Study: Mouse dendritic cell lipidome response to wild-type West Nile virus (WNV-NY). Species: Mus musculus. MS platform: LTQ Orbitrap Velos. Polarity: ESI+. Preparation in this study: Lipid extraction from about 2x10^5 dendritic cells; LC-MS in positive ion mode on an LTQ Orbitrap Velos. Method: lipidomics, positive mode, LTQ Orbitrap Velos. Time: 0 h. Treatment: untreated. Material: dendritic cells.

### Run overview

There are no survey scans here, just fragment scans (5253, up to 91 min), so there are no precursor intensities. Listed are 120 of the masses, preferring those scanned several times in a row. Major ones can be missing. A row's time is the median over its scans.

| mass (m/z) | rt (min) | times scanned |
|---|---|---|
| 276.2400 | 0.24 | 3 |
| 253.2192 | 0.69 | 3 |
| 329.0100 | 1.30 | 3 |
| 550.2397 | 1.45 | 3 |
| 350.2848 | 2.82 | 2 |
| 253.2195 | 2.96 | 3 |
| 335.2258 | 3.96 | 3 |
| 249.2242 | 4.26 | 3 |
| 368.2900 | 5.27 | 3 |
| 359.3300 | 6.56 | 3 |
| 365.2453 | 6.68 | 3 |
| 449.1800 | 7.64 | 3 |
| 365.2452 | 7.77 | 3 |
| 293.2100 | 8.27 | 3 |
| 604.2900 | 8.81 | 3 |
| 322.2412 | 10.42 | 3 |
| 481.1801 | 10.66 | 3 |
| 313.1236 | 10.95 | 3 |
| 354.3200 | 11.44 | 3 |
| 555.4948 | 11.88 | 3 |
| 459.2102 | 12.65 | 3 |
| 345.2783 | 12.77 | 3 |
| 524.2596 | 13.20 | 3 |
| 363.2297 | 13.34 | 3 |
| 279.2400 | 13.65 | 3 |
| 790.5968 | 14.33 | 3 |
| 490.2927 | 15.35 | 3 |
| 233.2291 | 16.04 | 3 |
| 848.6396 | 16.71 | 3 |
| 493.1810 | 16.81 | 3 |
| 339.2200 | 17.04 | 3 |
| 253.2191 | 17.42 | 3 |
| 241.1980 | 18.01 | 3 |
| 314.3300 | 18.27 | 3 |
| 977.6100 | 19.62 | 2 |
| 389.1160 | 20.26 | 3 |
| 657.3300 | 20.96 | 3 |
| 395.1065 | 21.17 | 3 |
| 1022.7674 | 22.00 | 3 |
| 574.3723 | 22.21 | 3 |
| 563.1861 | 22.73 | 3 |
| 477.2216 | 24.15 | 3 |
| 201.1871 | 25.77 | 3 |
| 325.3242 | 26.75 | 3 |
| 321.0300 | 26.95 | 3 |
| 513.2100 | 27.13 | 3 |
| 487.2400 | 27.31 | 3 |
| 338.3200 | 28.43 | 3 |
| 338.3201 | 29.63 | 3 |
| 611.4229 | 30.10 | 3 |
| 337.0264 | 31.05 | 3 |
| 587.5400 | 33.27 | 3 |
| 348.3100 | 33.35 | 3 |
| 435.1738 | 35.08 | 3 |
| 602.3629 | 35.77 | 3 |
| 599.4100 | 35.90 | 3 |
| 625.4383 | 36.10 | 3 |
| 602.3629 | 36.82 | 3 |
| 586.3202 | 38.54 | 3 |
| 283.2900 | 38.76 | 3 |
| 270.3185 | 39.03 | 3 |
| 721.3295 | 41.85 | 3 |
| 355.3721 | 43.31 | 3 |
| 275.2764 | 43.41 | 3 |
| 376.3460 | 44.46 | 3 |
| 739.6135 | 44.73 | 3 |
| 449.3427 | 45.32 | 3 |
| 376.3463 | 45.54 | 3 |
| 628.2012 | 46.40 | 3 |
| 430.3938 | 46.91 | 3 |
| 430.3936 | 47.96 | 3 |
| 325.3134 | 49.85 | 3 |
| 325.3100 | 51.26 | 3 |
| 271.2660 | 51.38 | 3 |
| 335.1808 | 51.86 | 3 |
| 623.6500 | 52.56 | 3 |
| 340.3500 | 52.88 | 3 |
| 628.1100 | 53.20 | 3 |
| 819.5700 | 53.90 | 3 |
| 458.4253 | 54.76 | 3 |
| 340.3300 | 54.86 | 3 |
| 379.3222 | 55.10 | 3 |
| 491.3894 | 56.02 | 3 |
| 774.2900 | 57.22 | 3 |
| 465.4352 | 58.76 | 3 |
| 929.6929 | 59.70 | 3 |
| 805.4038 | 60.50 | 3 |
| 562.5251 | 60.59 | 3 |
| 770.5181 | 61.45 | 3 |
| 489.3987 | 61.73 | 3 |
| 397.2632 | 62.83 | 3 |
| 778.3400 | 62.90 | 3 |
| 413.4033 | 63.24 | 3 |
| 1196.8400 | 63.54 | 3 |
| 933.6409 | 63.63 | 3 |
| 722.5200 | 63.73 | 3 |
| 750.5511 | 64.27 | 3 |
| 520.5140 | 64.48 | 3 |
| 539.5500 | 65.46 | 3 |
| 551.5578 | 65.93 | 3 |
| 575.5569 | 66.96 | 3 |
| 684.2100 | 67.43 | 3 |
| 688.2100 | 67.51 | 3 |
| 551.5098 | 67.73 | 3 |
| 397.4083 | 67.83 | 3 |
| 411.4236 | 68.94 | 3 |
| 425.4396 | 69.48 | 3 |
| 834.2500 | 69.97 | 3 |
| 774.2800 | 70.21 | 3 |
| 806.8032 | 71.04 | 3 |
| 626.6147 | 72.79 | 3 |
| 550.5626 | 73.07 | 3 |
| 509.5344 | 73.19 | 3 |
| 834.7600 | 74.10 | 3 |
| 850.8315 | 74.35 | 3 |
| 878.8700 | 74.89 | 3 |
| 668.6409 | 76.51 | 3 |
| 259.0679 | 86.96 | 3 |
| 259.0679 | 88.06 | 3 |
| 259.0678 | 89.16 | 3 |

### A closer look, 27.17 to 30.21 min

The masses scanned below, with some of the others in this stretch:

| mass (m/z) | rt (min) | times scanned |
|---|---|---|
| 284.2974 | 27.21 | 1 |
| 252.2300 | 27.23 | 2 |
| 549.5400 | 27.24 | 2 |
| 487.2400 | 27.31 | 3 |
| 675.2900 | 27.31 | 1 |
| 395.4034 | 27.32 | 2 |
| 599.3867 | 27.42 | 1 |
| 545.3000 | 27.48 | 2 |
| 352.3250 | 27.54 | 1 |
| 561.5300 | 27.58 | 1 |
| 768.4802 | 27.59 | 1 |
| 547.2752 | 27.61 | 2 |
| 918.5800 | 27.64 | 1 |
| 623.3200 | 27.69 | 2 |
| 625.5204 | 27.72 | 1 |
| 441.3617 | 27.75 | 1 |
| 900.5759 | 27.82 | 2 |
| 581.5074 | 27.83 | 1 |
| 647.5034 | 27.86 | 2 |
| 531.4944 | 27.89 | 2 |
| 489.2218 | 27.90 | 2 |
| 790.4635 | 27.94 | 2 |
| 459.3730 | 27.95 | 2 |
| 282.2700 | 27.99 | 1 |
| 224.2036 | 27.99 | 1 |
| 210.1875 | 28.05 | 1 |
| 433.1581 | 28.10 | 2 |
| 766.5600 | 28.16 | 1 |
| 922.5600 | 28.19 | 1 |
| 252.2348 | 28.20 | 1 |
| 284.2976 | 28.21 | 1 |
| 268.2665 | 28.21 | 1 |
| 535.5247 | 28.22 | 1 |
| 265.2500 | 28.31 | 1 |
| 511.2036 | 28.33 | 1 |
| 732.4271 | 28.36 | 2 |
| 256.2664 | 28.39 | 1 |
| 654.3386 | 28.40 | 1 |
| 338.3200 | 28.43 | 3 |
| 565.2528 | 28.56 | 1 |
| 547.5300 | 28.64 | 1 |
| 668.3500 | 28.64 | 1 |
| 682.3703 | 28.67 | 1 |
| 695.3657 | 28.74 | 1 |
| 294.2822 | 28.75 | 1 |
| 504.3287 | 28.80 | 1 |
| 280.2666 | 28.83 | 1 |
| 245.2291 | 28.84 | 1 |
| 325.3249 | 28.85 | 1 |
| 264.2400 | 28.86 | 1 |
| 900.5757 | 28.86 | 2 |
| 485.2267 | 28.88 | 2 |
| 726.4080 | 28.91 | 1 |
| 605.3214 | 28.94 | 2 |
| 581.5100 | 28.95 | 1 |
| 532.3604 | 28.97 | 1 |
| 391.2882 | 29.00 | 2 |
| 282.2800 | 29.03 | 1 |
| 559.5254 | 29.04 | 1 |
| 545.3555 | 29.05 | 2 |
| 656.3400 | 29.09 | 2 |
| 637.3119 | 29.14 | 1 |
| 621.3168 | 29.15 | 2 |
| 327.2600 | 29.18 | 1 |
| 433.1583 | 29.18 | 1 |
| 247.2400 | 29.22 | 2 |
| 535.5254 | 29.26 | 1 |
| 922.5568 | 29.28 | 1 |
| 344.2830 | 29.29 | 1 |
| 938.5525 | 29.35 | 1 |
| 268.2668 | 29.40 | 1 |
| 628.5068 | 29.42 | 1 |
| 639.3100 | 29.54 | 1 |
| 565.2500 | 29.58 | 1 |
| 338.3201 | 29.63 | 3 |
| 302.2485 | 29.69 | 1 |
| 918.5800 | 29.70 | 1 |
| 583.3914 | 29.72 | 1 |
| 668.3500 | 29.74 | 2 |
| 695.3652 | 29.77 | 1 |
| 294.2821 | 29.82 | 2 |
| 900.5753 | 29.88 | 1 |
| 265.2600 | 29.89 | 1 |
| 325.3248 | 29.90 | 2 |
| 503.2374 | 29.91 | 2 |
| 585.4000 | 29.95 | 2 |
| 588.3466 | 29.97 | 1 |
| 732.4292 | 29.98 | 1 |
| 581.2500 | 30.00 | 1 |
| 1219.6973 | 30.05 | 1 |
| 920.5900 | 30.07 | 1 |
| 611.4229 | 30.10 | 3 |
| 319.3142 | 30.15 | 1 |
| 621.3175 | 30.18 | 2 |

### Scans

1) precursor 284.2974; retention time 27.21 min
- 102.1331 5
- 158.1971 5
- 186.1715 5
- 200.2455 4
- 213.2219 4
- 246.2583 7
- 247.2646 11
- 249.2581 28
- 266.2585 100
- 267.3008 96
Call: Ion formula probably C18H38NO+.

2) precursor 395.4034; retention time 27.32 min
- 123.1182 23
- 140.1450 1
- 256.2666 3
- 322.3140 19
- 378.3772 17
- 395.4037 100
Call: Tentatively N-(2,2,6,6-tetramethylpiperidin-4-yl)hexadecanamide, CCCCCCCCCCCCCCCC(=O)NC1CC(C)(C)NC(C)(C)C1 or a related isomer (C25H50N2O, [M+H]+).
Assigned peaks:
- 395.4037: precursor
- 378.3772: C25H48NO+ (loss of NH3)
- 322.3140: C21H40NO+ (loss of C4H11N)
- 256.2666: C16H34NO+
- 140.1450: C9H18N+
- 123.1182: C9H15+

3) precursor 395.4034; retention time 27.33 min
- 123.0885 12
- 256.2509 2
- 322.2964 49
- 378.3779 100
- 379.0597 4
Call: Ion formula probably C25H51N2O+.
Assigned peaks:
- 378.3779: C25H48NO+ (loss of NH3)

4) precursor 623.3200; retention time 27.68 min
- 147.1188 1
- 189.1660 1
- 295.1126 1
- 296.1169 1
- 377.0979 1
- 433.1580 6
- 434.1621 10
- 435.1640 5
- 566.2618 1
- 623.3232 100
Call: Ion formula probably C33H51O7P2+. The selected precursor is its M+2 isotope peak.

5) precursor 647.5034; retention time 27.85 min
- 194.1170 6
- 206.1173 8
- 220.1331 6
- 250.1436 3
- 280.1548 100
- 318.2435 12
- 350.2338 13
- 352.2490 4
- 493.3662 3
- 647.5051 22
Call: Candidate ion formulas, none certain: C38H67N2O6+ 0.12. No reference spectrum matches.

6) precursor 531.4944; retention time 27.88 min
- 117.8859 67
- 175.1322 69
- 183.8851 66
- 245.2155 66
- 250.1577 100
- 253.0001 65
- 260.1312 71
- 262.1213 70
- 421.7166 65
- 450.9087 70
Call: Ion formula probably C34H63N2O2+. This scan alone may not settle the call.

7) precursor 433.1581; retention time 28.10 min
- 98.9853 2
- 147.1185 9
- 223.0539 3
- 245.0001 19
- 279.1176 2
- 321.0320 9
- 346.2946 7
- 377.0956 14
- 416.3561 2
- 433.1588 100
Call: Neutral losses: C4H8 to 377.0956. Fragments with one fitting formula: 147.1185 C11H15+. No confident formula. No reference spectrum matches.

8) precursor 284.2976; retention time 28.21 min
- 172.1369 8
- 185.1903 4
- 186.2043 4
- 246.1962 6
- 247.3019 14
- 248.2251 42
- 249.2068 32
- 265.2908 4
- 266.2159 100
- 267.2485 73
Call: Ion formula probably C18H38NO+. Some main peaks are unassigned, so the spectrum may be mixed.

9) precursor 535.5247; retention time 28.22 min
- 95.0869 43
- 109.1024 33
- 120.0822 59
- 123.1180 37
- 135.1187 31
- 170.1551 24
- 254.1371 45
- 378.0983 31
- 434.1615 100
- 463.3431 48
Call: Ion formula probably C34H67N2O2+. This ion alone may not settle the call.

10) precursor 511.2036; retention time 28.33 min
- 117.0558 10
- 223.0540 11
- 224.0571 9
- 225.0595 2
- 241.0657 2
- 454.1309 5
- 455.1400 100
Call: Neutral losses: C4H8 to 455.1400. Fragments with one fitting formula: 117.0558 C5H9O3+. No confident formula. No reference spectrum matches.

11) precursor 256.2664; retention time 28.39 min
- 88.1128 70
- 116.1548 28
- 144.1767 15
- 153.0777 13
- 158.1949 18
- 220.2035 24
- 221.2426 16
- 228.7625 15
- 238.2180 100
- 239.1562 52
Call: Fragments with one fitting formula: 144.1767 C9H22N+, 88.1128 C5H14N+. No confident formula. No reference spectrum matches.

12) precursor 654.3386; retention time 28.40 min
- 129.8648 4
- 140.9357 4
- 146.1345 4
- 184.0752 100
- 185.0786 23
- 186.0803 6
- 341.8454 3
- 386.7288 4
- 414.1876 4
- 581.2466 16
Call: Ion formula probably C33H54NO8P2+. This scan alone may not settle the call.
Assigned peaks:
- 581.2466: C29H43O8P2+ (loss of C4H11N)
- 184.0752: C5H15NO4P+

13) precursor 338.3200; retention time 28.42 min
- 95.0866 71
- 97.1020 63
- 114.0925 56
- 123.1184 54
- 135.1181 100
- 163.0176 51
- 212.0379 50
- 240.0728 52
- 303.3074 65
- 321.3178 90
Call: Fragments with one fitting formula: 135.1181 C10H15+, 123.1184 C9H15+, 97.1020 C7H13+, 95.0866 C7H11+. Candidate ion formulas, none certain: C20H40N3O+ 0.08. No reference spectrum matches.

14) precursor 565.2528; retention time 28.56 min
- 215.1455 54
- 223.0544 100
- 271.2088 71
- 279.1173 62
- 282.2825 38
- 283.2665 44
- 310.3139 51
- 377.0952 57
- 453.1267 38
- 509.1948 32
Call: Ion formula probably C29H43O7P2+.
Assigned peaks:
- 509.1948: C25H35O7P2+ (loss of C4H8)
- 453.1267: C21H27O7P2+
- 377.0952: C15H23O7P2+
- 283.2665: C18H35O2+
- 271.2088: C19H27O+
- 223.0544: C11H12O3P+
- 215.1455: C15H19O+

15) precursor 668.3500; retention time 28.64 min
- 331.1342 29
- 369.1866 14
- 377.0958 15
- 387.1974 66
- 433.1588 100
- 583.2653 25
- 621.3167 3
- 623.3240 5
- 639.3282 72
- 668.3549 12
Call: Candidate ion formulas, none certain: C37H50NO10+ 0.13. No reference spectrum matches.

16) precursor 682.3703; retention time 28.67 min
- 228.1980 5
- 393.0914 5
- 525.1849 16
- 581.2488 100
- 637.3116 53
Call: Neutral losses: C2H7N to 637.3116. Candidate ion formulas, none certain: C31H56NO15+ 0.34. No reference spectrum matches.

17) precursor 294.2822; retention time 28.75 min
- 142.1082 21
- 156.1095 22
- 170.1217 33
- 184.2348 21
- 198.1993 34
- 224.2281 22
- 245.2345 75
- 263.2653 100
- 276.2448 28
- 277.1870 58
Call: Ion formula probably C19H36NO+. Some main peaks are unassigned, so the spectrum may be mixed.

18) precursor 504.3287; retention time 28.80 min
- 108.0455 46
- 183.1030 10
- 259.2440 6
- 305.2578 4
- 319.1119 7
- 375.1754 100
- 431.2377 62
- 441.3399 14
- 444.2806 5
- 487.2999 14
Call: Ion formula probably C29H47NO4P+.
Assigned peaks:
- 487.2999: C29H44O4P+ (loss of NH3)
- 431.2377: C25H36O4P+ (loss of C4H11N)
- 375.1754: C21H28O4P+
- 319.1119: C17H20O4P+
- 259.2440: C19H31+

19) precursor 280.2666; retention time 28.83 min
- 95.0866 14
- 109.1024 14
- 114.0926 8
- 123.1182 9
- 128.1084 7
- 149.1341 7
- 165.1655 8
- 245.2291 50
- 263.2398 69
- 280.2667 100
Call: Tentatively the lipid FA 18:2 amide (C18H33NO, [M+H]+).
Assigned peaks:
- 280.2667: precursor
- 263.2398: C18H31O+ (loss of NH3)
- 245.2291: C18H29+ (loss of H2O + NH3)
- 165.1655: C12H21+
- 149.1341: C11H17+
- 128.1084: C7H14NO+
- 123.1182: C9H15+
- 114.0926: C6H12NO+
- 109.1024: C8H13+
- 95.0866: C7H11+

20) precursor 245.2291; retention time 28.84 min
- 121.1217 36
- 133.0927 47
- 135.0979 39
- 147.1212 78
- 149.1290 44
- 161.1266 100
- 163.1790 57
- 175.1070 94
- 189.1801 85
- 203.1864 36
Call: Ion formula probably C18H29+. This scan alone may not settle the call. Some main peaks are unassigned, so the spectrum may be mixed.

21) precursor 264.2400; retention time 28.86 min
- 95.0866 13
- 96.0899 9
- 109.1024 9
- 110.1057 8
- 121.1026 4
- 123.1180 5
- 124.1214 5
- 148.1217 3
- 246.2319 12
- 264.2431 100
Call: No confident formula. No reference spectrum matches.

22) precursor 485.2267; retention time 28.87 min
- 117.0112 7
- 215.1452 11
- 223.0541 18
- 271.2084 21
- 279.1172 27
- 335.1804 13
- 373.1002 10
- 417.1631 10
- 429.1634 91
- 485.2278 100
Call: Neutral losses: C4H8 to 429.1634, C5H8 to 417.1631. No confident formula. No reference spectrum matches.

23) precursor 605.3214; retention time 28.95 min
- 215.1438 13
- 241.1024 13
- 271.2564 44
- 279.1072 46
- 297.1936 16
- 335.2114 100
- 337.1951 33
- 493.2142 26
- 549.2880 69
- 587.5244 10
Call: [M+H]+ of C33H50O6P2; best candidate, uncertain: Bis (2,4-di-tert-butylphenyl) pentaerythritol diphosphite, CC(C)(C)c1ccc(OP2OCC3(CO2)COP(Oc2ccc(C(C)(C)C)cc2C(C)(C)C)OC3)c(C(C)(C)C)c1. Class: Benzene and substituted derivatives. This scan alone may not settle the call.
Assigned peaks:
- 337.1951: C19H30O3P+
- 215.1438: C15H19O+
Chance of each structure for C33H50O6P2 [M+H]+:
- Bis (2,4-di-tert-butylphenyl) pentaerythritol diphosphite, CC(C)(C)c1ccc(OP2OCC3(CO2)COP(Oc2ccc(C(C)(C)C)cc2C(C)(C)C)OC3)c(C(C)(C)C)c1 (70%)
- not listed (30%)

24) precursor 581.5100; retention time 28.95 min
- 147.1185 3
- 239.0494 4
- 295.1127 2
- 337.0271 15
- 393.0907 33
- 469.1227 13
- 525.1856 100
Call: Ion formula probably C36H66N2NaO2+. This ion alone may not settle the call.

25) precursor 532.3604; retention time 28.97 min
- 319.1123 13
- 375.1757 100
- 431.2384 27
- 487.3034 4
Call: Candidate ion formulas, none certain: C38H46NO+ 0.29. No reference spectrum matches.

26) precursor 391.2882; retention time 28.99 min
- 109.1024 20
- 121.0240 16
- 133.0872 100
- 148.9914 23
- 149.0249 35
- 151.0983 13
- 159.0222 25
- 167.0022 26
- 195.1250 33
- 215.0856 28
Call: Ion formula probably C24H39O4+.
Assigned peaks:
- 151.0983: C6H15O4+
- 149.0249: C8H5O3+
- 109.1024: C8H13+

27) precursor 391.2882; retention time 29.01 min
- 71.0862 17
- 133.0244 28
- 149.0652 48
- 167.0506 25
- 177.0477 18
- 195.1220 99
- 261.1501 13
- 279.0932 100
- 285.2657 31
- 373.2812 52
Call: Ion formula probably C24H39O4+. Some main peaks are unassigned, so the spectrum may be mixed.

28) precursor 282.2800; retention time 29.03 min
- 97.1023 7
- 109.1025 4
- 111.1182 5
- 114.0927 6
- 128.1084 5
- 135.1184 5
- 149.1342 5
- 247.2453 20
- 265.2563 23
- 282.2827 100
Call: Tentatively the lipid FA 18:1 amide (C18H35NO, [M+H]+).
Assigned peaks:
- 282.2827: precursor
- 265.2563: C18H33O+ (loss of NH3)
- 247.2453: C18H31+ (loss of H2O + NH3)
- 149.1342: C11H17+
- 135.1184: C10H15+
- 128.1084: C7H14NO+
- 114.0927: C6H12NO+
- 111.1182: C8H15+
- 109.1025: C8H13+
- 97.1023: C7H13+

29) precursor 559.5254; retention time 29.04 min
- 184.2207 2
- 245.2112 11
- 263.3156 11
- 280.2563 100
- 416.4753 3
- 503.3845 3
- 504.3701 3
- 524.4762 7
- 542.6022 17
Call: Ion formula probably C36H67N2O2+. This scan alone may not settle the call.

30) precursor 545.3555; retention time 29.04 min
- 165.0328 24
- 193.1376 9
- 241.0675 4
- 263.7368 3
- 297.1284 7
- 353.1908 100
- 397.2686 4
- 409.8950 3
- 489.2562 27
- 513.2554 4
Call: Ion formula probably C31H50N2O4P+. This ion alone may not settle the call.
Assigned peaks:
- 165.0328: C5H10O4P+

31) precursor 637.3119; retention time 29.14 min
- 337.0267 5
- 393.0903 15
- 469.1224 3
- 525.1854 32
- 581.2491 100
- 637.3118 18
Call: Neutral losses: C4H8 to 581.2491. Candidate ion formulas, none certain: C29H49O15+ 0.43. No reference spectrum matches.

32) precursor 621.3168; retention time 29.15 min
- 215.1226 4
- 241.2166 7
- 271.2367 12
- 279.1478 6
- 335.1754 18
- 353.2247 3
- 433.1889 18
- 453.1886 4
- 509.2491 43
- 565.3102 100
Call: The ion is C33H51O7P2+. This scan alone may not settle the call. Some main peaks are unassigned, so the spectrum may be mixed.

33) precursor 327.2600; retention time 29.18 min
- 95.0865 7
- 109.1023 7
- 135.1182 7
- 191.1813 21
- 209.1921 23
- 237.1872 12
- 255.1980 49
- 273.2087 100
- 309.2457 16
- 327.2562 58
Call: Fragments with one fitting formula: 135.1182 C10H15+, 109.1023 C8H13+, 95.0865 C7H11+. No confident formula. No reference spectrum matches.

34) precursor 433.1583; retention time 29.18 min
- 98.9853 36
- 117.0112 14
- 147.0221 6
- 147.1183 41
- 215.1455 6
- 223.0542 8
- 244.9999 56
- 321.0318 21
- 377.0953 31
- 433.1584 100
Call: Neutral losses: C4H8 to 377.0953. Fragments with one fitting formula: 147.1183 C11H15+. No confident formula. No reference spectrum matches.

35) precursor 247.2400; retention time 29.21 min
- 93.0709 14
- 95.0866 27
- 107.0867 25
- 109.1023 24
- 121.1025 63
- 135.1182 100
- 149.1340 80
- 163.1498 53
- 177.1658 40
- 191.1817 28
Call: No confident formula. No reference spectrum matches.

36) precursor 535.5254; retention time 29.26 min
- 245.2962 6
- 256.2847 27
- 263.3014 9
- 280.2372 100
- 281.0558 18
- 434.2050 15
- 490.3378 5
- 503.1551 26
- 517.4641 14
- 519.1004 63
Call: Ion formula probably C34H67N2O2+. This ion alone may not settle the call. Some main peaks are unassigned, so the spectrum may be mixed.

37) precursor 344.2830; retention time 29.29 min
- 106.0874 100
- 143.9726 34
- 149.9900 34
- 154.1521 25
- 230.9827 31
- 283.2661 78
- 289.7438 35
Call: Ion formula probably C19H38NO4+.
Assigned peaks:
- 283.2661: C18H35O2+ (loss of CH3NO2)
- 106.0874: C4H12NO2+

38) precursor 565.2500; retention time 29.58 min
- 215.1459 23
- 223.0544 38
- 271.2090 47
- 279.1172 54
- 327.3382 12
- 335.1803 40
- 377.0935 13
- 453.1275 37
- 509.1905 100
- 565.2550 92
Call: Ion formula probably C29H43O7P2+.
Assigned peaks:
- 565.2550: precursor
- 509.1905: C25H35O7P2+ (loss of C4H8)
- 453.1275: C21H27O7P2+
- 377.0935: C15H23O7P2+
- 271.2090: C19H27O+
- 223.0544: C11H12O3P+
- 215.1459: C15H19O+

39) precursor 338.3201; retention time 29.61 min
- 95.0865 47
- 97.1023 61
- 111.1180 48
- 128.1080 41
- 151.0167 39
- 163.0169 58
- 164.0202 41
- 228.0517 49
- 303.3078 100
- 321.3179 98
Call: Fragments with one fitting formula: 111.1180 C8H15+, 97.1023 C7H13+, 95.0865 C7H11+. No confident formula. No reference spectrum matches.

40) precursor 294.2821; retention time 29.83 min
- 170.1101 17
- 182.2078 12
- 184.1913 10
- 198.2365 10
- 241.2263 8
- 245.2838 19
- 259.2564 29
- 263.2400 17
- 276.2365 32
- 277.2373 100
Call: The ion is C19H36NO+. This scan alone may not settle the call.

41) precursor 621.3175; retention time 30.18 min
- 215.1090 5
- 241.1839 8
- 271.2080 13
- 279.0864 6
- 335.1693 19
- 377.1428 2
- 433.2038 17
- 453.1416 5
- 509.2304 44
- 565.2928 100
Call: Likely formula C33H50O7P2 ([M+H]+, ion C33H51O7P2+). This scan alone may not settle the call.
Assigned peaks:
- 565.2928: C30H47O6P2+ (loss of C3H4O)
- 509.2304: C26H39O6P2+
- 335.1693: C22H23O3+
- 271.2080: C19H27O+
- 241.1839: C14H25O3+
- 215.1090: C14H15O2+
Chance of each structure for C33H50O7P2 [M+H]+:
- CC(C)(C)c1ccc(OP2OCC3(CO2)COP(=O)(Oc2ccc(C(C)(C)C)cc2C(C)(C)C)OC3)c(C(C)(C)C)c1 (29%)
- CC(C)(C)c1ccc(OP2(=O)OCC3(CO2)COP(=O)(c2ccc(C(C)(C)C)cc2C(C)(C)C)OC3)c(C(C)(C)C)c1 (in silico) (3%)
- not listed (68%)

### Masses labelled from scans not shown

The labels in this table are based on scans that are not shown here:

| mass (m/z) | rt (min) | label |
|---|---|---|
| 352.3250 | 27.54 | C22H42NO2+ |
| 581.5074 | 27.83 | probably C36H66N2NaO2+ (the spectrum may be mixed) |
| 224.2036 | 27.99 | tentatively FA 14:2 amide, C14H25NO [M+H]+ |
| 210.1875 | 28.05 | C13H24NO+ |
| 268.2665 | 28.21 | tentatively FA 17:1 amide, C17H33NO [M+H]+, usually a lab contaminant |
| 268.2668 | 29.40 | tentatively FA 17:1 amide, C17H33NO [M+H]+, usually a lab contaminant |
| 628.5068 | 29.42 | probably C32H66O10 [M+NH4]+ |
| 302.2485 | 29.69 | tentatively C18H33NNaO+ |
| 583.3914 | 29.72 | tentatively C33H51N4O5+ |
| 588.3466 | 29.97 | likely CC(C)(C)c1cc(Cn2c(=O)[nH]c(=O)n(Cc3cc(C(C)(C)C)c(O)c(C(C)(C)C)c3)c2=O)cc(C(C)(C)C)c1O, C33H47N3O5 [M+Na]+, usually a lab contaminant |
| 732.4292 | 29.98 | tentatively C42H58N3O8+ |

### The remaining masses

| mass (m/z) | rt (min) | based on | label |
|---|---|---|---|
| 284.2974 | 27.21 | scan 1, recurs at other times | tentatively C18H38NO+ (perhaps background, or a peak's tail) |
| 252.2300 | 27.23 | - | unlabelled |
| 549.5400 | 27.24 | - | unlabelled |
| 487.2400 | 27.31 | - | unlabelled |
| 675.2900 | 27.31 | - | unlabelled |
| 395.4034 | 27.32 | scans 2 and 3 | tentatively N-(2,2,6,6-tetramethylpiperidin-4-yl)hexadecanamide or an isomer, C25H50N2O [M+H]+, usually a lab contaminant |
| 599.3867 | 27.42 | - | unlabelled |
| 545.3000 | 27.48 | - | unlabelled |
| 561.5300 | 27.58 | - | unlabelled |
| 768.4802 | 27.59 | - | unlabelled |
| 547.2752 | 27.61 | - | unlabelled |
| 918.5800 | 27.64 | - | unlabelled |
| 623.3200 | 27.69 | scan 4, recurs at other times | perhaps an isotope peak of C33H51O7P2+ (perhaps background, or a peak's tail) |
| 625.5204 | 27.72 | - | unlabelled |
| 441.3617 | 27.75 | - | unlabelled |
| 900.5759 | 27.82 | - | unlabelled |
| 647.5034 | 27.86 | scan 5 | unlabelled |
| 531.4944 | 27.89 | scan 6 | tentatively C34H63N2O2+ |
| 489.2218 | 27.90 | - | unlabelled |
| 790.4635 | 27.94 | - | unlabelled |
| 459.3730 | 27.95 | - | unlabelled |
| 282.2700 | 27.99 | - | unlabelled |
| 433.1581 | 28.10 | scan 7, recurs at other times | unlabelled (perhaps background, or a peak's tail) |
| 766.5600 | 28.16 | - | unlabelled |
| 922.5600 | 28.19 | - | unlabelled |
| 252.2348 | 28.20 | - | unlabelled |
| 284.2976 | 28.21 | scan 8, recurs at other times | tentatively C18H38NO+ (the spectrum may be mixed) (perhaps background, or a peak's tail) |
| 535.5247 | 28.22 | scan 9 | tentatively C34H67N2O2+ |
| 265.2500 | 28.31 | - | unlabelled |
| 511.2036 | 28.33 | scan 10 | unlabelled |
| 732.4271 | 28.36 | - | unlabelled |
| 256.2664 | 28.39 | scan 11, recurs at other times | unlabelled (perhaps background, or a peak's tail) |
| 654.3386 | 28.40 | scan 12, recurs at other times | tentatively C33H54NO8P2+ (perhaps background, or a peak's tail) |
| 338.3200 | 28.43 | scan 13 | unlabelled |
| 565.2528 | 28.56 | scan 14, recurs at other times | tentatively C29H43O7P2+ (perhaps background, or a peak's tail) |
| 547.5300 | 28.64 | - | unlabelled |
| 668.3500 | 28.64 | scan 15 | unlabelled |
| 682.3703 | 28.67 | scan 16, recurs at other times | unlabelled (perhaps background, or a peak's tail) |
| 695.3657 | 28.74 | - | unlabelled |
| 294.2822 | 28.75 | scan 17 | tentatively C19H36NO+ (the spectrum may be mixed) |
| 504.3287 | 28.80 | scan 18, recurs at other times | tentatively C29H47NO4P+ (perhaps background, or a peak's tail) |
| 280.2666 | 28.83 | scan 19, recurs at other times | tentatively FA 18:2 amide, C18H33NO [M+H]+ (perhaps background, or a peak's tail) |
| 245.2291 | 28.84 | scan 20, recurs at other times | tentatively C18H29+ (the spectrum may be mixed) (perhaps background, or a peak's tail) |
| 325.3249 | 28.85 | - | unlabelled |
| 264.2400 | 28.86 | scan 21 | unlabelled |
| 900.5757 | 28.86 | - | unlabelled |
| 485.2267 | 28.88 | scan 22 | unlabelled |
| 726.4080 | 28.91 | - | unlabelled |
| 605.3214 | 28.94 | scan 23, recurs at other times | tentatively Bis (2,4-di-tert-butylphenyl) pentaerythritol diphosphite, C33H50O6P2 [M+H]+, usually a lab contaminant (perhaps background, or a peak's tail) |
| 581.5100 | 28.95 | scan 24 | tentatively C36H66N2NaO2+ |
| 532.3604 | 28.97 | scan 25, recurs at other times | unlabelled (perhaps background, or a peak's tail) |
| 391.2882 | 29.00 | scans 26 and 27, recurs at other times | tentatively C24H39O4+ (perhaps background, or a peak's tail) |
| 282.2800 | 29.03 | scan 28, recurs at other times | tentatively FA 18:1 amide, C18H35NO [M+H]+, usually a lab contaminant (perhaps background, or a peak's tail) |
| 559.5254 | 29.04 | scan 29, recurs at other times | tentatively C36H67N2O2+ (perhaps background, or a peak's tail) |
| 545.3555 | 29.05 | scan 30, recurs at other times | tentatively C31H50N2O4P+ (perhaps background, or a peak's tail) |
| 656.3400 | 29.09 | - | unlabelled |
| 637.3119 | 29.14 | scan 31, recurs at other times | unlabelled (perhaps background, or a peak's tail) |
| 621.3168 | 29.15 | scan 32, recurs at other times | probably C33H51O7P2+ (the spectrum may be mixed) (perhaps background, or a peak's tail) |
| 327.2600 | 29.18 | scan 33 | unlabelled |
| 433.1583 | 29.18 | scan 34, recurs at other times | unlabelled (perhaps background, or a peak's tail) |
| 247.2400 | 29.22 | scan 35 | unlabelled |
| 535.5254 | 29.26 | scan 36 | tentatively C34H67N2O2+ (the spectrum may be mixed) |
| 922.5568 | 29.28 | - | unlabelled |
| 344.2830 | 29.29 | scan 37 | tentatively C19H38NO4+ |
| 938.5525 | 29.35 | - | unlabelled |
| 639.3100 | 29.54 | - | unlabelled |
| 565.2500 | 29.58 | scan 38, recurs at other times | tentatively C29H43O7P2+ (perhaps background, or a peak's tail) |
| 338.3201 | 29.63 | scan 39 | unlabelled |
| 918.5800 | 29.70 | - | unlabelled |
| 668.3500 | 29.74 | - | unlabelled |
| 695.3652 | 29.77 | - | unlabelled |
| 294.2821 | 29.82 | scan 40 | probably C19H36NO+ |
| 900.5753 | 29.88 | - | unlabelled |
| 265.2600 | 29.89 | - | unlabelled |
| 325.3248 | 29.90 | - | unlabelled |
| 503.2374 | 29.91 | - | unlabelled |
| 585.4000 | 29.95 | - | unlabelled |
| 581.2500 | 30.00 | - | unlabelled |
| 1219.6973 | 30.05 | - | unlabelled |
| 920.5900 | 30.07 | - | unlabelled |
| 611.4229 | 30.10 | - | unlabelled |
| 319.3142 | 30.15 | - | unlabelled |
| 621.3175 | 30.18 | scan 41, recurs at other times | probably C33H50O7P2 [M+H]+ (perhaps background, or a peak's tail) |